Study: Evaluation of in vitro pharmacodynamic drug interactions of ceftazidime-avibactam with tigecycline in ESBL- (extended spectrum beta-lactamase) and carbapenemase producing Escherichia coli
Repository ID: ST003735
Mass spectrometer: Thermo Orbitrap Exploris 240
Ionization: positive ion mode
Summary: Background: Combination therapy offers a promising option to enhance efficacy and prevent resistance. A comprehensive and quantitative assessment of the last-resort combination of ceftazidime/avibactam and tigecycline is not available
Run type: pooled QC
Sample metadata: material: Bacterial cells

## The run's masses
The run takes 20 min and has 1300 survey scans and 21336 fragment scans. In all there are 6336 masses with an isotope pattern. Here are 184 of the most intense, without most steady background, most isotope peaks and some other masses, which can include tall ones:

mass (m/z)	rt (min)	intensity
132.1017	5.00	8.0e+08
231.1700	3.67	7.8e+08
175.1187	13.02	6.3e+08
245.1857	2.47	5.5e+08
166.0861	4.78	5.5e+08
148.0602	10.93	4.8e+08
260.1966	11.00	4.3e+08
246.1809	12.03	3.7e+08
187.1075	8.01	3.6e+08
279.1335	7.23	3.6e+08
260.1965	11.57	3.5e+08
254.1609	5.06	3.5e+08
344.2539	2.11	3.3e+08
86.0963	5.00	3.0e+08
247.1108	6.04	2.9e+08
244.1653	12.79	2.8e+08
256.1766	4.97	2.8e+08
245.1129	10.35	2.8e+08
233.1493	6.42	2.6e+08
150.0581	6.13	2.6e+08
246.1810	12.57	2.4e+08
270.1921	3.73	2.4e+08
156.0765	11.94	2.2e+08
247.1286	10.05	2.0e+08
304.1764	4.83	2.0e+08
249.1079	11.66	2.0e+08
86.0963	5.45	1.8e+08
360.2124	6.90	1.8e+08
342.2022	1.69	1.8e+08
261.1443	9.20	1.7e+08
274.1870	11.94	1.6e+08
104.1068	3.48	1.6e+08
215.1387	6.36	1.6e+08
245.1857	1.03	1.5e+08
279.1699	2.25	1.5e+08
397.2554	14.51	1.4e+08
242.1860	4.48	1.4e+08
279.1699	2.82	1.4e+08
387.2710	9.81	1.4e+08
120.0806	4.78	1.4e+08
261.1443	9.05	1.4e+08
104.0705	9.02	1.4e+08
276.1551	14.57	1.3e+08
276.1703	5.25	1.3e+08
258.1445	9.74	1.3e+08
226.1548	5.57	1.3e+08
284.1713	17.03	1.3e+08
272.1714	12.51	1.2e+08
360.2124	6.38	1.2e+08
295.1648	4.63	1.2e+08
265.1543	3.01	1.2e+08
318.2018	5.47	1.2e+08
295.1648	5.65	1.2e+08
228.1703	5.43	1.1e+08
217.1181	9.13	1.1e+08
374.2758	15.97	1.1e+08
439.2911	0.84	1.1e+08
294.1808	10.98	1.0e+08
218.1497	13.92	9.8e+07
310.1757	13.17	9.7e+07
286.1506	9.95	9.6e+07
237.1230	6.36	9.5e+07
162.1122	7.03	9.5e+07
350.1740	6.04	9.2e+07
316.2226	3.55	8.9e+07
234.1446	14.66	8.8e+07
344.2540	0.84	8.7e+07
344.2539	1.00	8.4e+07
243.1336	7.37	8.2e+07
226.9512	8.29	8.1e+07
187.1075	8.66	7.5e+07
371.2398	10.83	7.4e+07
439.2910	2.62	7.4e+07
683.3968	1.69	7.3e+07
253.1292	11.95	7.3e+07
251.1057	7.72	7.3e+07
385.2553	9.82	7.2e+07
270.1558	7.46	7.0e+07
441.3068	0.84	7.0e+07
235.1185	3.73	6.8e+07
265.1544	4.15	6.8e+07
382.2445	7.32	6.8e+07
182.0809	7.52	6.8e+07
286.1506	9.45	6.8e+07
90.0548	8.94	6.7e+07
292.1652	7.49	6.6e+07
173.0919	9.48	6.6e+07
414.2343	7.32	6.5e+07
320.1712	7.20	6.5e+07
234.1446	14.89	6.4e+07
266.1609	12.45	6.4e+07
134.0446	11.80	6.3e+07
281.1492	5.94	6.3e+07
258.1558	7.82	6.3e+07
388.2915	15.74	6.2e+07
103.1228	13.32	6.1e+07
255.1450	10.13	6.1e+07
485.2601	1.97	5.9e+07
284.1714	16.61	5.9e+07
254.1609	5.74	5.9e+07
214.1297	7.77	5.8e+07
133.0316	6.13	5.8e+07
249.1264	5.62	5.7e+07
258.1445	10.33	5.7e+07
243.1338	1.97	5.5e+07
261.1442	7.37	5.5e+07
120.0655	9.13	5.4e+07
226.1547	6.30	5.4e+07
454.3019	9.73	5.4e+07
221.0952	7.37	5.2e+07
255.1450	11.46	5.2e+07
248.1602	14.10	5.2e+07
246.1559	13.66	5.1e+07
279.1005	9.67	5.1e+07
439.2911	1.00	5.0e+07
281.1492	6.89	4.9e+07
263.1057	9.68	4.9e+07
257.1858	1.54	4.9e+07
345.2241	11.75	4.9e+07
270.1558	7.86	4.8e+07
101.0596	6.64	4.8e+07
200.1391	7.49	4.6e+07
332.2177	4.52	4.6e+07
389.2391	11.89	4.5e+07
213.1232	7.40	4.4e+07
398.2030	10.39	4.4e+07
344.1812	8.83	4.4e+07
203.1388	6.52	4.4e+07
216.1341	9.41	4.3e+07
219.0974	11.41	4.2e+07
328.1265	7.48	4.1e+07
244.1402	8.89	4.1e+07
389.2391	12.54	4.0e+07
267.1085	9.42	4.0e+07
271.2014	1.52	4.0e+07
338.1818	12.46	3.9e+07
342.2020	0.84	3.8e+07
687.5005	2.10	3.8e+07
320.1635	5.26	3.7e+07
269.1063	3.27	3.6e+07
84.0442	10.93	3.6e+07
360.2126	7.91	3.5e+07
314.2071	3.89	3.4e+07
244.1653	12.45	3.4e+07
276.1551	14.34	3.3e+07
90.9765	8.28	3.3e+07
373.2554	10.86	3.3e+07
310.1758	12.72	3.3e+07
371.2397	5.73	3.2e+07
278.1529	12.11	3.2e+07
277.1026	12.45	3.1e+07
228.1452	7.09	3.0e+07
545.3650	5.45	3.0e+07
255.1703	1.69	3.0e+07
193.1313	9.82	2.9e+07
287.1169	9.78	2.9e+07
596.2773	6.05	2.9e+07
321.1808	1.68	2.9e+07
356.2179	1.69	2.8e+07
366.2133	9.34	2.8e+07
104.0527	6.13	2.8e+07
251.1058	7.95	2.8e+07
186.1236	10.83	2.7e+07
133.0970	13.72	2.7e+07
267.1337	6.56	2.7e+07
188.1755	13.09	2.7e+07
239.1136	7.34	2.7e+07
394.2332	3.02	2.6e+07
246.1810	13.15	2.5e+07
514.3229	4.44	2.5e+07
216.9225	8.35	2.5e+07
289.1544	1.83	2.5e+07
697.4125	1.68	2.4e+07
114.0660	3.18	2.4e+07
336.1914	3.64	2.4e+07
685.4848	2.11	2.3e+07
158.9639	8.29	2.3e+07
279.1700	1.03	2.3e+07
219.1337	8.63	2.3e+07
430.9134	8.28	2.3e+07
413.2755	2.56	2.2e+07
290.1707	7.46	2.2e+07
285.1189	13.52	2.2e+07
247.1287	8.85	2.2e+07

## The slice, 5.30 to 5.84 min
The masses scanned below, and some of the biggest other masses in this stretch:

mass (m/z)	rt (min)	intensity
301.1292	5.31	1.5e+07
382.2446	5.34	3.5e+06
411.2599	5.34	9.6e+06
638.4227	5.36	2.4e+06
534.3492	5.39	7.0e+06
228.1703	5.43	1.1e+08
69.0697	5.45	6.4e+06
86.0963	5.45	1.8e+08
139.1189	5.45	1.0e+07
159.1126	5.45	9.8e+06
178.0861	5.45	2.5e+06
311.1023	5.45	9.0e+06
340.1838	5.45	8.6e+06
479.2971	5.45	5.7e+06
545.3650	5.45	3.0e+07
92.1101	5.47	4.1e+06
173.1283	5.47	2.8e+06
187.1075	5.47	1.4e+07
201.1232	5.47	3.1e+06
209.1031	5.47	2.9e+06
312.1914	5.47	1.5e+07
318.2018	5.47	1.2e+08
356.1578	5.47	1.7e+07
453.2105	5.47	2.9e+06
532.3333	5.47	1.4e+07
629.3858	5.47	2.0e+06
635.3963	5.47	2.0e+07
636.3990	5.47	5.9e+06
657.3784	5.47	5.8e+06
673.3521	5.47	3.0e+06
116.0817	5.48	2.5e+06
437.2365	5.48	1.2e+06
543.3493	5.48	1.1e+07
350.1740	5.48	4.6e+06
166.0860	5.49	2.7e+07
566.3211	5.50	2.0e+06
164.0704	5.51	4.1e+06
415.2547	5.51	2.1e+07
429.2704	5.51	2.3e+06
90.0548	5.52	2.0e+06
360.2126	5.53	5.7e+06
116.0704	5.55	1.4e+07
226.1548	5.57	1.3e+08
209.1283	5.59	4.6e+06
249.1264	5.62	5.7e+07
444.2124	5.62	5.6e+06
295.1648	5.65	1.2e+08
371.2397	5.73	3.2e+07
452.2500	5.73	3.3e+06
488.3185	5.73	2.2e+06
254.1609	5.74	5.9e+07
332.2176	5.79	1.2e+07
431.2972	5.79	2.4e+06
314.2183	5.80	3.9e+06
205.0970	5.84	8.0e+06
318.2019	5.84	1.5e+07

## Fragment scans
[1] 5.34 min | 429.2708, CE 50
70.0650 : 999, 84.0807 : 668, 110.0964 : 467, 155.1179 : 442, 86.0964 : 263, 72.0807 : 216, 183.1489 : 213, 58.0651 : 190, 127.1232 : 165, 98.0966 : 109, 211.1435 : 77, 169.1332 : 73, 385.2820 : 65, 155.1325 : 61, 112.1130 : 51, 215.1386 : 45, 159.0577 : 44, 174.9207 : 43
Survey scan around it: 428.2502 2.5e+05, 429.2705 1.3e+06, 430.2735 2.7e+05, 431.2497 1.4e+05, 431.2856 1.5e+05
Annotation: Likely formula C20H36N4O6 ([M+H]+, ion C20H37N4O6+). Estimated probability 0.89. Class: Polypeptides. A better scan would help confirm this.
Assigned peaks:
- 58.0651 = C3H8N+
- 70.0650 = C4H8N+
- 72.0807 = C4H10N+
- 84.0807 = C5H10N+
- 86.0964 = C5H12N+
- 98.0966 = C6H12N+
- 110.0964 = C7H12N+
- 127.1232 = C7H15N2+
- 155.1179 = C8H15N2O+
- 169.1332 = C9H17N2O+
- 183.1489 = C10H19N2O+
- 211.1435 = C11H19N2O2+
- 215.1386 = C10H19N2O3+

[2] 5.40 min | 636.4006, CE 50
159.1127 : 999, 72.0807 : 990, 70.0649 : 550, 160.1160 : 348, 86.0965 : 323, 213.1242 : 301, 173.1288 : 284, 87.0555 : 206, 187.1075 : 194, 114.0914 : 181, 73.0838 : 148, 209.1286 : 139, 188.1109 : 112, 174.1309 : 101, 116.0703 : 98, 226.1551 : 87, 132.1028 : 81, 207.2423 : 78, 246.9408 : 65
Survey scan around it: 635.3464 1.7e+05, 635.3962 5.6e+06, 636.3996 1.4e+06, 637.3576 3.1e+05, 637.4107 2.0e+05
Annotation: Low-mass fragments fit 173.1288 C8H17N2O2+, 159.1127 C7H15N2O2+, 116.0703 C5H10NO2+, 114.0914 C6H12NO+, 87.0555 C3H7N2O+, 86.0965 C5H12N+, 72.0807 C4H10N+, 70.0649 C4H8N+. Possible markers: 86.0965 (leucine or isoleucine immonium), 70.0649 (proline immonium). Formula candidates: C37H54N3O6+, score 0.14.

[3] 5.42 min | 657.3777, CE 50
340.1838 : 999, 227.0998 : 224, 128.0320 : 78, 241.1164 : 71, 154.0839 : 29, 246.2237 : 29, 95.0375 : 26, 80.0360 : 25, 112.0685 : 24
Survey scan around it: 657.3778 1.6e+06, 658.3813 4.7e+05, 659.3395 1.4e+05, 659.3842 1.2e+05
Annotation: Composition C28H54N6NaO10+; not identified further. Estimated probability 0.98.
Assigned peaks:
- 128.0320 = C3H7NNaO3+
- 227.0998 = C8H16N2NaO4+
- 340.1838 = C14H27N3NaO5+

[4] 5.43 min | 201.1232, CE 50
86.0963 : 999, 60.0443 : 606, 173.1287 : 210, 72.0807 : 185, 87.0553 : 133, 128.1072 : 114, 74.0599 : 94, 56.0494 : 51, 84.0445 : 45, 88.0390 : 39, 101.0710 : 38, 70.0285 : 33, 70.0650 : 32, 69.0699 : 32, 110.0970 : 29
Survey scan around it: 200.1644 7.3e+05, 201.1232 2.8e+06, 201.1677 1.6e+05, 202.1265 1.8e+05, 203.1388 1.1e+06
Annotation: Composition C9H17N2O3+; not identified further. Estimated probability 1.00.
Assigned peaks:
- 56.0494 = C3H6N+
- 60.0443 = C2H6NO+
- 72.0807 = C4H10N+
- 74.0599 = C3H8NO+
- 84.0445 = C4H6NO+
- 86.0963 = C5H12N+
- 87.0553 = C3H7N2O+
- 128.1072 = C7H14NO+ loss of C2H3NO2
- 173.1287 = C8H17N2O2+ loss of CO

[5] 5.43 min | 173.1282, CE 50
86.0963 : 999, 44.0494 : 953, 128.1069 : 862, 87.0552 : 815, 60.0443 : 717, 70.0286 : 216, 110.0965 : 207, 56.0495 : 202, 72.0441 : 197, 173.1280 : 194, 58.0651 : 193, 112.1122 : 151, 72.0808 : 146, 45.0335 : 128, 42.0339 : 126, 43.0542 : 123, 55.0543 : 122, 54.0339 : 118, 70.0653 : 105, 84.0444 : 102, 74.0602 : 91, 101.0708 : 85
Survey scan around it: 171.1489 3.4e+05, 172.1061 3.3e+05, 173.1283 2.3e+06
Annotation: Likely formula C8H16N2O2 ([M+H]+, ion C8H17N2O2+). Estimated probability 0.71.
Assigned peaks:
- 42.0339 = C2H4N+
- 43.0542 = C3H7+
- 44.0494 = C2H6N+
- 45.0335 = C2H5O+
- 54.0339 = C3H4N+
- 55.0543 = C4H7+
- 56.0495 = C3H6N+
- 58.0651 = C3H8N+
- 60.0443 = C2H6NO+
- 70.0286 = C3H4NO+
- 70.0653 = C4H8N+
- 72.0441 = C3H6NO+
- 72.0808 = C4H10N+
- 74.0602 = C3H8NO+ loss of C5H9NO
- 84.0444 = C4H6NO+ loss of C4H11NO
- 86.0963 = C5H12N+ loss of C3H5NO2
- 87.0552 = C3H7N2O+ loss of C5H10O
- 101.0708 = C4H9N2O+ loss of C4H8O
- 110.0965 = C7H12N+ loss of CH5NO2
- 112.1122 = C7H14N+ loss of CH3NO2
- 128.1069 = C7H14NO+ loss of CH3NO
- 173.1280 = C8H17N2O2+ precursor

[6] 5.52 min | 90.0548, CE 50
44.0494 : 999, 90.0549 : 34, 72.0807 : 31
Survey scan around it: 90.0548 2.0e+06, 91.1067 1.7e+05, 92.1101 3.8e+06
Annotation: Composition C3H8NO2+; not identified further. May be an in-source fragment. Estimated probability 1.00.
Assigned peaks:
- 44.0494 = C2H6N+ loss of CH2O2
- 90.0549 = C3H8NO2+ precursor

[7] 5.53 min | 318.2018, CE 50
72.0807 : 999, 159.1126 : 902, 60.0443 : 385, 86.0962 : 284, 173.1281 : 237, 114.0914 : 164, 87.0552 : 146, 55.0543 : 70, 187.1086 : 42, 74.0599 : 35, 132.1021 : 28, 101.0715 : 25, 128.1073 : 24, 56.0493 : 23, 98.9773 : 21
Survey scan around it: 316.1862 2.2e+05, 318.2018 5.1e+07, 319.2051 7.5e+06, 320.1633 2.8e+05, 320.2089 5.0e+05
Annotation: Likely formula C14H27N3O5 ([M+H]+, ion C14H28N3O5+). Estimated probability 1.00. Class: Carboxylic acids and derivatives.
Assigned peaks:
- 55.0543 = C4H7+
- 60.0443 = C2H6NO+
- 72.0807 = C4H10N+
- 86.0962 = C5H12N+
- 87.0552 = C3H7N2O+
- 114.0914 = C6H12NO+
- 159.1126 = C7H15N2O2+
- 173.1281 = C8H17N2O2+
Structure candidates for C14H27N3O5 [M+H]+, most likely first:
- Ser-Val-Leu, CC(C)CC(NC(=O)C(NC(=O)C(N)CO)C(C)C)C(=O)O 0.12
- Ser-Leu-Val, CC(C)CC(NC(=O)C(N)CO)C(=O)NC(C(=O)O)C(C)C 0.06
- Ser-Val-Ile, CCC(C)C(NC(=O)C(NC(=O)C(N)CO)C(C)C)C(=O)O 0.04
- none of these 0.78

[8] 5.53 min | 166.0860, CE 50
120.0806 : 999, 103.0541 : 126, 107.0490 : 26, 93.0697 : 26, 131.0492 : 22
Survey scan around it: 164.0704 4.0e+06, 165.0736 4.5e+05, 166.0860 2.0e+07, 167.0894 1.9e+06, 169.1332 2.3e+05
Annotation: C9H11NO2, seen as [M+H]+. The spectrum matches Phenylalanine, NC(Cc1ccccc1)C(=O)O (MSI level 2). Stereochemistry is not determined. Class: Carboxylic acids and derivatives.
Assigned peaks:
- 93.0697 = C7H9+ loss of C2H3NO2
- 103.0541 = C8H7+ loss of CH5NO2
- 107.0490 = C7H7O+ loss of C2H5NO
- 120.0806 = C8H10N+ loss of CH2O2
- 131.0492 = C9H7O+ loss of H2O + NH3

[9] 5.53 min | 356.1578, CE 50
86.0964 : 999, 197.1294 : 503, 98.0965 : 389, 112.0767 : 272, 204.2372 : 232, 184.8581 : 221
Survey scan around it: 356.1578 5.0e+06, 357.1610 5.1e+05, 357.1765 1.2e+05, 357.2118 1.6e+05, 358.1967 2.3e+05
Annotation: Elutes with scan 7, and together they fit one molecule, C14H27N3O5, as [M+H]+ there and [M+K]+ here. The ion is then C14H27KN3O5+.
Assigned peaks:
- 86.0964 = C5H12N+
- 98.0965 = C6H12N+
- 197.1294 = C10H22KO+

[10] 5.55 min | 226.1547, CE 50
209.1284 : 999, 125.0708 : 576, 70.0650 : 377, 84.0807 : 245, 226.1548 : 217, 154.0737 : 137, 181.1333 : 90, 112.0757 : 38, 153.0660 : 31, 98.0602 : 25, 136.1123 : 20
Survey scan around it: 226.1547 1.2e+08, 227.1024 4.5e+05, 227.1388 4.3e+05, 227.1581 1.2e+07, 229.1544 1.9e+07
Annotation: Composition C11H20N3O2+; not identified further. Estimated probability 0.99. Class: Carboxylic acids and derivatives.
Assigned peaks:
- 70.0650 = C4H8N+
- 84.0807 = C5H10N+
- 125.0708 = C6H9N2O+
- 154.0737 = C7H10N2O2+•
- 181.1333 = C10H17N2O+ loss of CH3NO
- 209.1284 = C11H17N2O2+ loss of NH3
- 226.1548 = C11H20N3O2+ precursor

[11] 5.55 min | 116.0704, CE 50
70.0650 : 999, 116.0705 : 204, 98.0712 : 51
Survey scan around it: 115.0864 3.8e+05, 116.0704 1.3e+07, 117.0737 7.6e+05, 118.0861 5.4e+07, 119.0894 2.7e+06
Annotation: Composition C5H10NO2+; not identified further. Estimated probability 1.00. Class: Carboxylic acids and derivatives. May be an in-source fragment.
Assigned peaks:
- 70.0650 = C4H8N+ loss of CH2O2
- 116.0705 = C5H10NO2+ precursor

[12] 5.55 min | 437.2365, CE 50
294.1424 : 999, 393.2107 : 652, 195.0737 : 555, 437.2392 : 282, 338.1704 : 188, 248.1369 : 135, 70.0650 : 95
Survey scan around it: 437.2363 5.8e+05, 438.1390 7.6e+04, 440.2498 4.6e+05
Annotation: Likely formula C19H34N4O6 ([M+Na]+, ion C19H34N4NaO6+). Estimated probability 1.00. Class: Polypeptides.
Assigned peaks:
- 70.0650 = C4H8N+
- 195.0737 = C7H12N2NaO3+
- 248.1369 = C11H19N3NaO2+
- 294.1424 = C12H21N3NaO4+
- 338.1704 = C16H24N3O5+
- 393.2107 = C17H30N4NaO5+ loss of C2H4O
- 437.2392 = C19H34N4NaO6+ precursor
Structure candidates for C19H34N4O6 [M+Na]+, most likely first:
- CC(C)C(NC(=O)C(NC(=O)C1CCCN1C(=O)C(N)C(C)O)C(C)C)C(=O)O (in silico) 0.12
- CC(C)C(N)C(=O)N1CCCC1C(=O)NC(C(=O)NC(C(=O)O)C(C)C)C(C)O (in silico) 0.04
- none of these 0.84

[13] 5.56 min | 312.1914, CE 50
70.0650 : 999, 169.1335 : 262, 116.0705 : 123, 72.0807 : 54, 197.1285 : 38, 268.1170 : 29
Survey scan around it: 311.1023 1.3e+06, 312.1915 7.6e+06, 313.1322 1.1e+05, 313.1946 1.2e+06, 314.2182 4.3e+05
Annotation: Tentatively Pro-Val-Pro, CC(C)C(NC(=O)C1CCCN1)C(=O)N1CCCC1C(=O)O or a related isomer (C15H25N3O4, [M+H]+). Estimated probability 0.64. Class: Carboxylic acids and derivatives.
Assigned peaks:
- 70.0650 = C4H8N+
- 72.0807 = C4H10N+
- 116.0705 = C5H10NO2+
- 169.1335 = C9H17N2O+

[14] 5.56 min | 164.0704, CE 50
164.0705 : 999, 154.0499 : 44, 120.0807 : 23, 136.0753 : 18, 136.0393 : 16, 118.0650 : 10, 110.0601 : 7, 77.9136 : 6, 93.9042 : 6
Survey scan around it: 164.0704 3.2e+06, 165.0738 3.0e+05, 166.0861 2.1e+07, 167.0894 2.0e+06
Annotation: Composition C9H10NO2+; not identified further. Estimated probability 1.00. Class: Pyridines and derivatives.
Assigned peaks:
- 110.0601 = C6H8NO+ loss of C3H2O
- 118.0650 = C8H8N+ loss of CH2O2
- 120.0807 = C8H10N+ loss of CO2
- 136.0393 = C7H6NO2+ loss of C2H4
- 136.0753 = C8H10NO+ loss of CO
- 164.0705 = C9H10NO2+ precursor
Structure candidates for C9H9NO2 [M+H]+, most likely first:
- 2-cyclopropylpyridine-4-carboxylic acid, O=C(O)c1ccnc(C2CC2)c1 0.19
- none of these 0.81

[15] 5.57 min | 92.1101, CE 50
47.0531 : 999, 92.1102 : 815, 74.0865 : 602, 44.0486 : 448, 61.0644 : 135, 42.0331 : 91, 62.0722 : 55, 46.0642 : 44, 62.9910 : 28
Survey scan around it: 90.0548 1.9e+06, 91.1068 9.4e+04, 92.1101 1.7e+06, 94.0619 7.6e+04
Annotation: Mass differences fit C2H7N to 47.0531.

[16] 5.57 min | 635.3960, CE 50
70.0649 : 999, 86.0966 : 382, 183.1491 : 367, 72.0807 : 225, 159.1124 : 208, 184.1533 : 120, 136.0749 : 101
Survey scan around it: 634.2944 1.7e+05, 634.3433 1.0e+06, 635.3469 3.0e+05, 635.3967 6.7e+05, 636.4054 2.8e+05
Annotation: Elutes with scan 7, and the two masses fit one molecule, C14H27N3O5, as [M+H]+ there and [2M+H]+ here. So this ion is probably C28H55N6O10+.
Assigned peaks:
- 70.0649 = C4H8N+
- 72.0807 = C4H10N+
- 86.0966 = C5H12N+
- 136.0749 = C8H10NO+
- 159.1124 = C7H15N2O2+
- 183.1491 = C10H19N2O+

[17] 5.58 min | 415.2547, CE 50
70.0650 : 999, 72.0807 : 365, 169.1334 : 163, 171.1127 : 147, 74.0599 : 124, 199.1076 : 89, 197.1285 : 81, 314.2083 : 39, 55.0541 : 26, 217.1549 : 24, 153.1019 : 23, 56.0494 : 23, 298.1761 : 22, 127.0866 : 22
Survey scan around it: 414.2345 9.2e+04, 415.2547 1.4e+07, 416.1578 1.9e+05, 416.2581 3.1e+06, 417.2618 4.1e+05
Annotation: Elutes with scan 12, and the two masses fit one molecule, C19H34N4O6, as [M+Na]+ there and [M+H]+ here. That would make the ion C19H35N4O6+.
Assigned peaks:
- 70.0650 = C4H8N+
- 72.0807 = C4H10N+
- 74.0599 = C3H8NO+
- 169.1334 = C9H17N2O+
- 171.1127 = C8H15N2O2+
- 197.1285 = C10H17N2O2+
- 199.1076 = C9H15N2O3+
Structure candidates for C19H34N4O6 [M+H]+, most likely first:
- CC(C)C(NC(=O)C(NC(=O)C1CCCN1C(=O)C(N)C(C)O)C(C)C)C(=O)O (in silico) 0.21
- none of these 0.79

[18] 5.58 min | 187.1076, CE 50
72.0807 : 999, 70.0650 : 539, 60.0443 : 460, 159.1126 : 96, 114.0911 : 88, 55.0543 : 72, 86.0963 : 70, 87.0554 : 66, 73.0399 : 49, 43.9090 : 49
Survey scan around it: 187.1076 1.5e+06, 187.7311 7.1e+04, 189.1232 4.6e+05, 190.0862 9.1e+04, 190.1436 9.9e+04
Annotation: Composition C8H15N2O3+; not identified further. Estimated probability 1.00. Class: Carboxylic acids and derivatives.
Assigned peaks:
- 55.0543 = C4H7+
- 60.0443 = C2H6NO+
- 70.0650 = C4H8N+
- 72.0807 = C4H10N+
- 73.0399 = C2H5N2O+
- 86.0963 = C5H12N+
- 87.0554 = C3H7N2O+
- 114.0911 = C6H12NO+ loss of C2H3NO2
- 159.1126 = C7H15N2O2+ loss of CO

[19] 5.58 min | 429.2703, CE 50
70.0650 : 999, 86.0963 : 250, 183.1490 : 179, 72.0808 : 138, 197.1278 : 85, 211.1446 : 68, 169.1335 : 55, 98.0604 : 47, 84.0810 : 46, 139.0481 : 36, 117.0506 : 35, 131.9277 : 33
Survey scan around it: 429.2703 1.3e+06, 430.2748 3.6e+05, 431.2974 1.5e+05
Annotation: Likely formula C20H36N4O6 ([M+H]+, ion C20H37N4O6+). Estimated probability 0.99. Class: Polypeptides.
Assigned peaks:
- 70.0650 = C4H8N+
- 72.0808 = C4H10N+
- 84.0810 = C5H10N+
- 86.0963 = C5H12N+
- 98.0604 = C5H8NO+
- 169.1335 = C9H17N2O+
- 183.1490 = C10H19N2O+
- 197.1278 = C10H17N2O2+
- 211.1446 = C11H19N2O2+
Structure candidates for C20H36N4O6 [M+H]+, most likely first:
- CCC(C)C(NC(=O)C1CCCN1C(=O)C(N)C(C)C)C(=O)NC(C(=O)O)C(C)O (in silico) 0.08
- CC(C)CC(NC(=O)C1CCCN1C(=O)C(N)C(C)C)C(=O)NC(C(=O)O)C(C)O (in silico) 0.04
- none of these 0.88

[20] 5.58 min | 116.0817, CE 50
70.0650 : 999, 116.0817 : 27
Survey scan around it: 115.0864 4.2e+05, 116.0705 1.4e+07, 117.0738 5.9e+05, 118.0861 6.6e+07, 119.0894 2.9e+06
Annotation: Likely formula C4H9N3O ([M+H]+, ion C4H10N3O+). The spectrum may be mixed.

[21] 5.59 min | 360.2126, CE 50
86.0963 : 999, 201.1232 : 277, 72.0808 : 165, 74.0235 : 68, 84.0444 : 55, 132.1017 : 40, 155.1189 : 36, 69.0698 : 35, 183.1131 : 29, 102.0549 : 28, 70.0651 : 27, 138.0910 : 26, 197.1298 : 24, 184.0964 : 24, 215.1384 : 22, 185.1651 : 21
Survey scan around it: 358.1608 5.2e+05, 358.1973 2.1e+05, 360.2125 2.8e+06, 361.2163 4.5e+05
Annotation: Likely formula C16H29N3O6 ([M+H]+, ion C16H30N3O6+). Estimated probability 1.00.
Assigned peaks:
- 72.0808 = C4H10N+
- 74.0235 = C2H4NO2+
- 84.0444 = C4H6NO+
- 86.0963 = C5H12N+
- 201.1232 = C9H17N2O3+

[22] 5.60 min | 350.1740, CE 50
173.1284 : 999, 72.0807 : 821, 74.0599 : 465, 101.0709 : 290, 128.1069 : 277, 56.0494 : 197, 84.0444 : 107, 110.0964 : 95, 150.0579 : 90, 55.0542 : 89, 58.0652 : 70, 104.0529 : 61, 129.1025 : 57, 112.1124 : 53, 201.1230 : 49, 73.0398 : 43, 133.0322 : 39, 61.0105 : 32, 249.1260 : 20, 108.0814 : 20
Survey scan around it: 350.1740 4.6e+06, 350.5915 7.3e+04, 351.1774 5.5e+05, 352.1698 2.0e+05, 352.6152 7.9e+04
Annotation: Tentatively Thr-Val-Met, CSCCC(NC(=O)C(NC(=O)C(N)C(C)O)C(C)C)C(=O)O or a related isomer (C14H27N3O5S, [M+H]+). Estimated probability 0.68. Class: Carboxylic acids and derivatives.
Assigned peaks:
- 55.0542 = C4H7+
- 56.0494 = C3H6N+
- 58.0652 = C3H8N+
- 72.0807 = C4H10N+
- 73.0398 = C2H5N2O+
- 74.0599 = C3H8NO+
- 84.0444 = C4H6NO+
- 101.0709 = C4H9N2O+
- 104.0529 = C4H10NS+
- 110.0964 = C7H12N+
- 112.1124 = C7H14N+
- 128.1069 = C7H14NO+
- 129.1025 = C6H13N2O+
- 150.0579 = C5H12NO2S+
- 173.1284 = C8H17N2O2+
- 201.1230 = C9H17N2O3+

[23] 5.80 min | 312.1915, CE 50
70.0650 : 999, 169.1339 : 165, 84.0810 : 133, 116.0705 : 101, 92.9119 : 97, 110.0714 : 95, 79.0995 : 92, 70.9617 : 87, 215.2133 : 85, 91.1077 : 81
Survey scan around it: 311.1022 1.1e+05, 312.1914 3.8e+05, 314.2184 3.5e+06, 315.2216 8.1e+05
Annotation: Tentative composition C15H26N3O4+. Estimated probability 0.83.
Assigned peaks:
- 70.0650 = C4H8N+
- 84.0810 = C5H10N+
- 110.0714 = C5H8N3+
- 116.0705 = C5H10NO2+
- 169.1339 = C9H17N2O+
Structure candidates for C15H25N3O4 [M+H]+, most likely first:
- Pro-Val-Pro, CC(C)C(NC(=O)C1CCCN1)C(=O)N1CCCC1C(=O)O 0.11
- Val-pro-pro, CC(C)C(N)C(=O)N1CCCC1C(=O)N1CCCC1C(=O)O 0.07
- Pro-Pro-Val, CC(C)C(NC(=O)C1CCCN1C(=O)C1CCCN1)C(=O)O 0.04
- none of these 0.78

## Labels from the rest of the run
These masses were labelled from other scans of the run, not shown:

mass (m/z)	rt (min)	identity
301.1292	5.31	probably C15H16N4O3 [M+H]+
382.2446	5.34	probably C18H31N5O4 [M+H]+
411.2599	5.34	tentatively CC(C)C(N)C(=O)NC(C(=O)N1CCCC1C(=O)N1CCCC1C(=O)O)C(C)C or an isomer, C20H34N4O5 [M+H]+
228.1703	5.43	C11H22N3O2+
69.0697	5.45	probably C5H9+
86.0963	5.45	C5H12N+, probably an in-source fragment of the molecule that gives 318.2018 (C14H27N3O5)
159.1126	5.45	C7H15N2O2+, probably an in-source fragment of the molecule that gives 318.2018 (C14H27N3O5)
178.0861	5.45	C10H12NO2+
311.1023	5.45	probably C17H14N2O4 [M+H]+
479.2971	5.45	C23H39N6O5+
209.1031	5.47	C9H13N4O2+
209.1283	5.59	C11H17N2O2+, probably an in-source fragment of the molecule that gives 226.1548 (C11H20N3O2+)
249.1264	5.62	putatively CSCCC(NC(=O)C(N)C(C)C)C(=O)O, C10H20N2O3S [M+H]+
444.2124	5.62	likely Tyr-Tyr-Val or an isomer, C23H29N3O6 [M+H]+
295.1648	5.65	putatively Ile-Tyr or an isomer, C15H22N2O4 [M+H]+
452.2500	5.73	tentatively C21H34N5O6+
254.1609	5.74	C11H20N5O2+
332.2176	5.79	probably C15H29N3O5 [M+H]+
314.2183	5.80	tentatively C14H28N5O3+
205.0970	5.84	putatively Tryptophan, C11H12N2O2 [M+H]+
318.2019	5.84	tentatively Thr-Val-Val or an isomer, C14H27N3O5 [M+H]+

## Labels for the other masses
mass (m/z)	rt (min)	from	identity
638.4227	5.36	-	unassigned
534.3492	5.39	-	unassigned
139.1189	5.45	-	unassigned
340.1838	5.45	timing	probably [M+Na]+ of the molecule that gives 318.2018 (C14H27N3O5)
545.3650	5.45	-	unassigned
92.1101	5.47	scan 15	unassigned
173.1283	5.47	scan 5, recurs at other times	probably C8H16N2O2 [M+H]+ (perhaps background, or a peak's tail)
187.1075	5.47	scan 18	C8H15N2O3+
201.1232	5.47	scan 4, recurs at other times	C9H17N2O3+ (perhaps background, or a peak's tail)
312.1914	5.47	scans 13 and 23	tentatively Pro-Val-Pro or an isomer, C15H25N3O4 [M+H]+
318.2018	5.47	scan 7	probably C14H27N3O5 [M+H]+
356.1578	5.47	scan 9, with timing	probably [M+K]+ of the molecule that gives 318.2018 (C14H27N3O5)
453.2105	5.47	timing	probably [M+K]+ of the molecule that gives 415.2547 (C19H34N4O6)
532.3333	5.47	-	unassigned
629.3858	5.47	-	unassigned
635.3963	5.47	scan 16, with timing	probably [2M+H]+ of the molecule that gives 318.2018 (C14H27N3O5)
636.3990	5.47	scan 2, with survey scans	probably an isotope peak of 635.3963
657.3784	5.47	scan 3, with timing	probably [2M+Na]+ of the molecule that gives 318.2018 (C14H27N3O5)
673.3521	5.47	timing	probably [2M+K]+ of the molecule that gives 318.2018 (C14H27N3O5)
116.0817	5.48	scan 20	probably C4H9N3O [M+H]+ (the spectrum may be mixed)
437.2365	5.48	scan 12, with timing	probably [M+Na]+ of the molecule that gives 415.2547 (C19H34N4O6)
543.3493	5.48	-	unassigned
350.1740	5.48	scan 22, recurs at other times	tentatively Thr-Val-Met or an isomer, C14H27N3O5S [M+H]+ (perhaps background, or a peak's tail)
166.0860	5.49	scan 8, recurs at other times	putatively Phenylalanine, C9H11NO2 [M+H]+ (perhaps background, or a peak's tail)
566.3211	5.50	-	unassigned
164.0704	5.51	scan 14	C9H10NO2+
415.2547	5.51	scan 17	probably C19H34N4O6 [M+H]+
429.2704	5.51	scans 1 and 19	probably C20H36N4O6 [M+H]+
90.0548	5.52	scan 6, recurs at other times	C3H8NO2+ (perhaps background, or a peak's tail)
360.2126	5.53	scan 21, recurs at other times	probably C16H29N3O6 [M+H]+ (perhaps background, or a peak's tail)
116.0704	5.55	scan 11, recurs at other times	C5H10NO2+ (perhaps background, or a peak's tail)
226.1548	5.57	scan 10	C11H20N3O2+
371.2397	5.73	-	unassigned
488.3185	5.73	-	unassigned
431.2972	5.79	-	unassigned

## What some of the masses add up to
- At 5.47 min, 8 masses probably come from one molecule, C14H27N3O5: 318.2018 [M+H]+, 340.1838 [M+Na]+, 356.1578 [M+K]+, 635.3963 [2M+H]+, 657.3784 [2M+Na]+, 673.3521 [2M+K]+, 86.0963 fragment and 159.1126 fragment.
- At 5.51 min, 3 masses probably come from one molecule, C19H34N4O6: 415.2547 [M+H]+, 437.2365 [M+Na]+ and 453.2105 [M+K]+.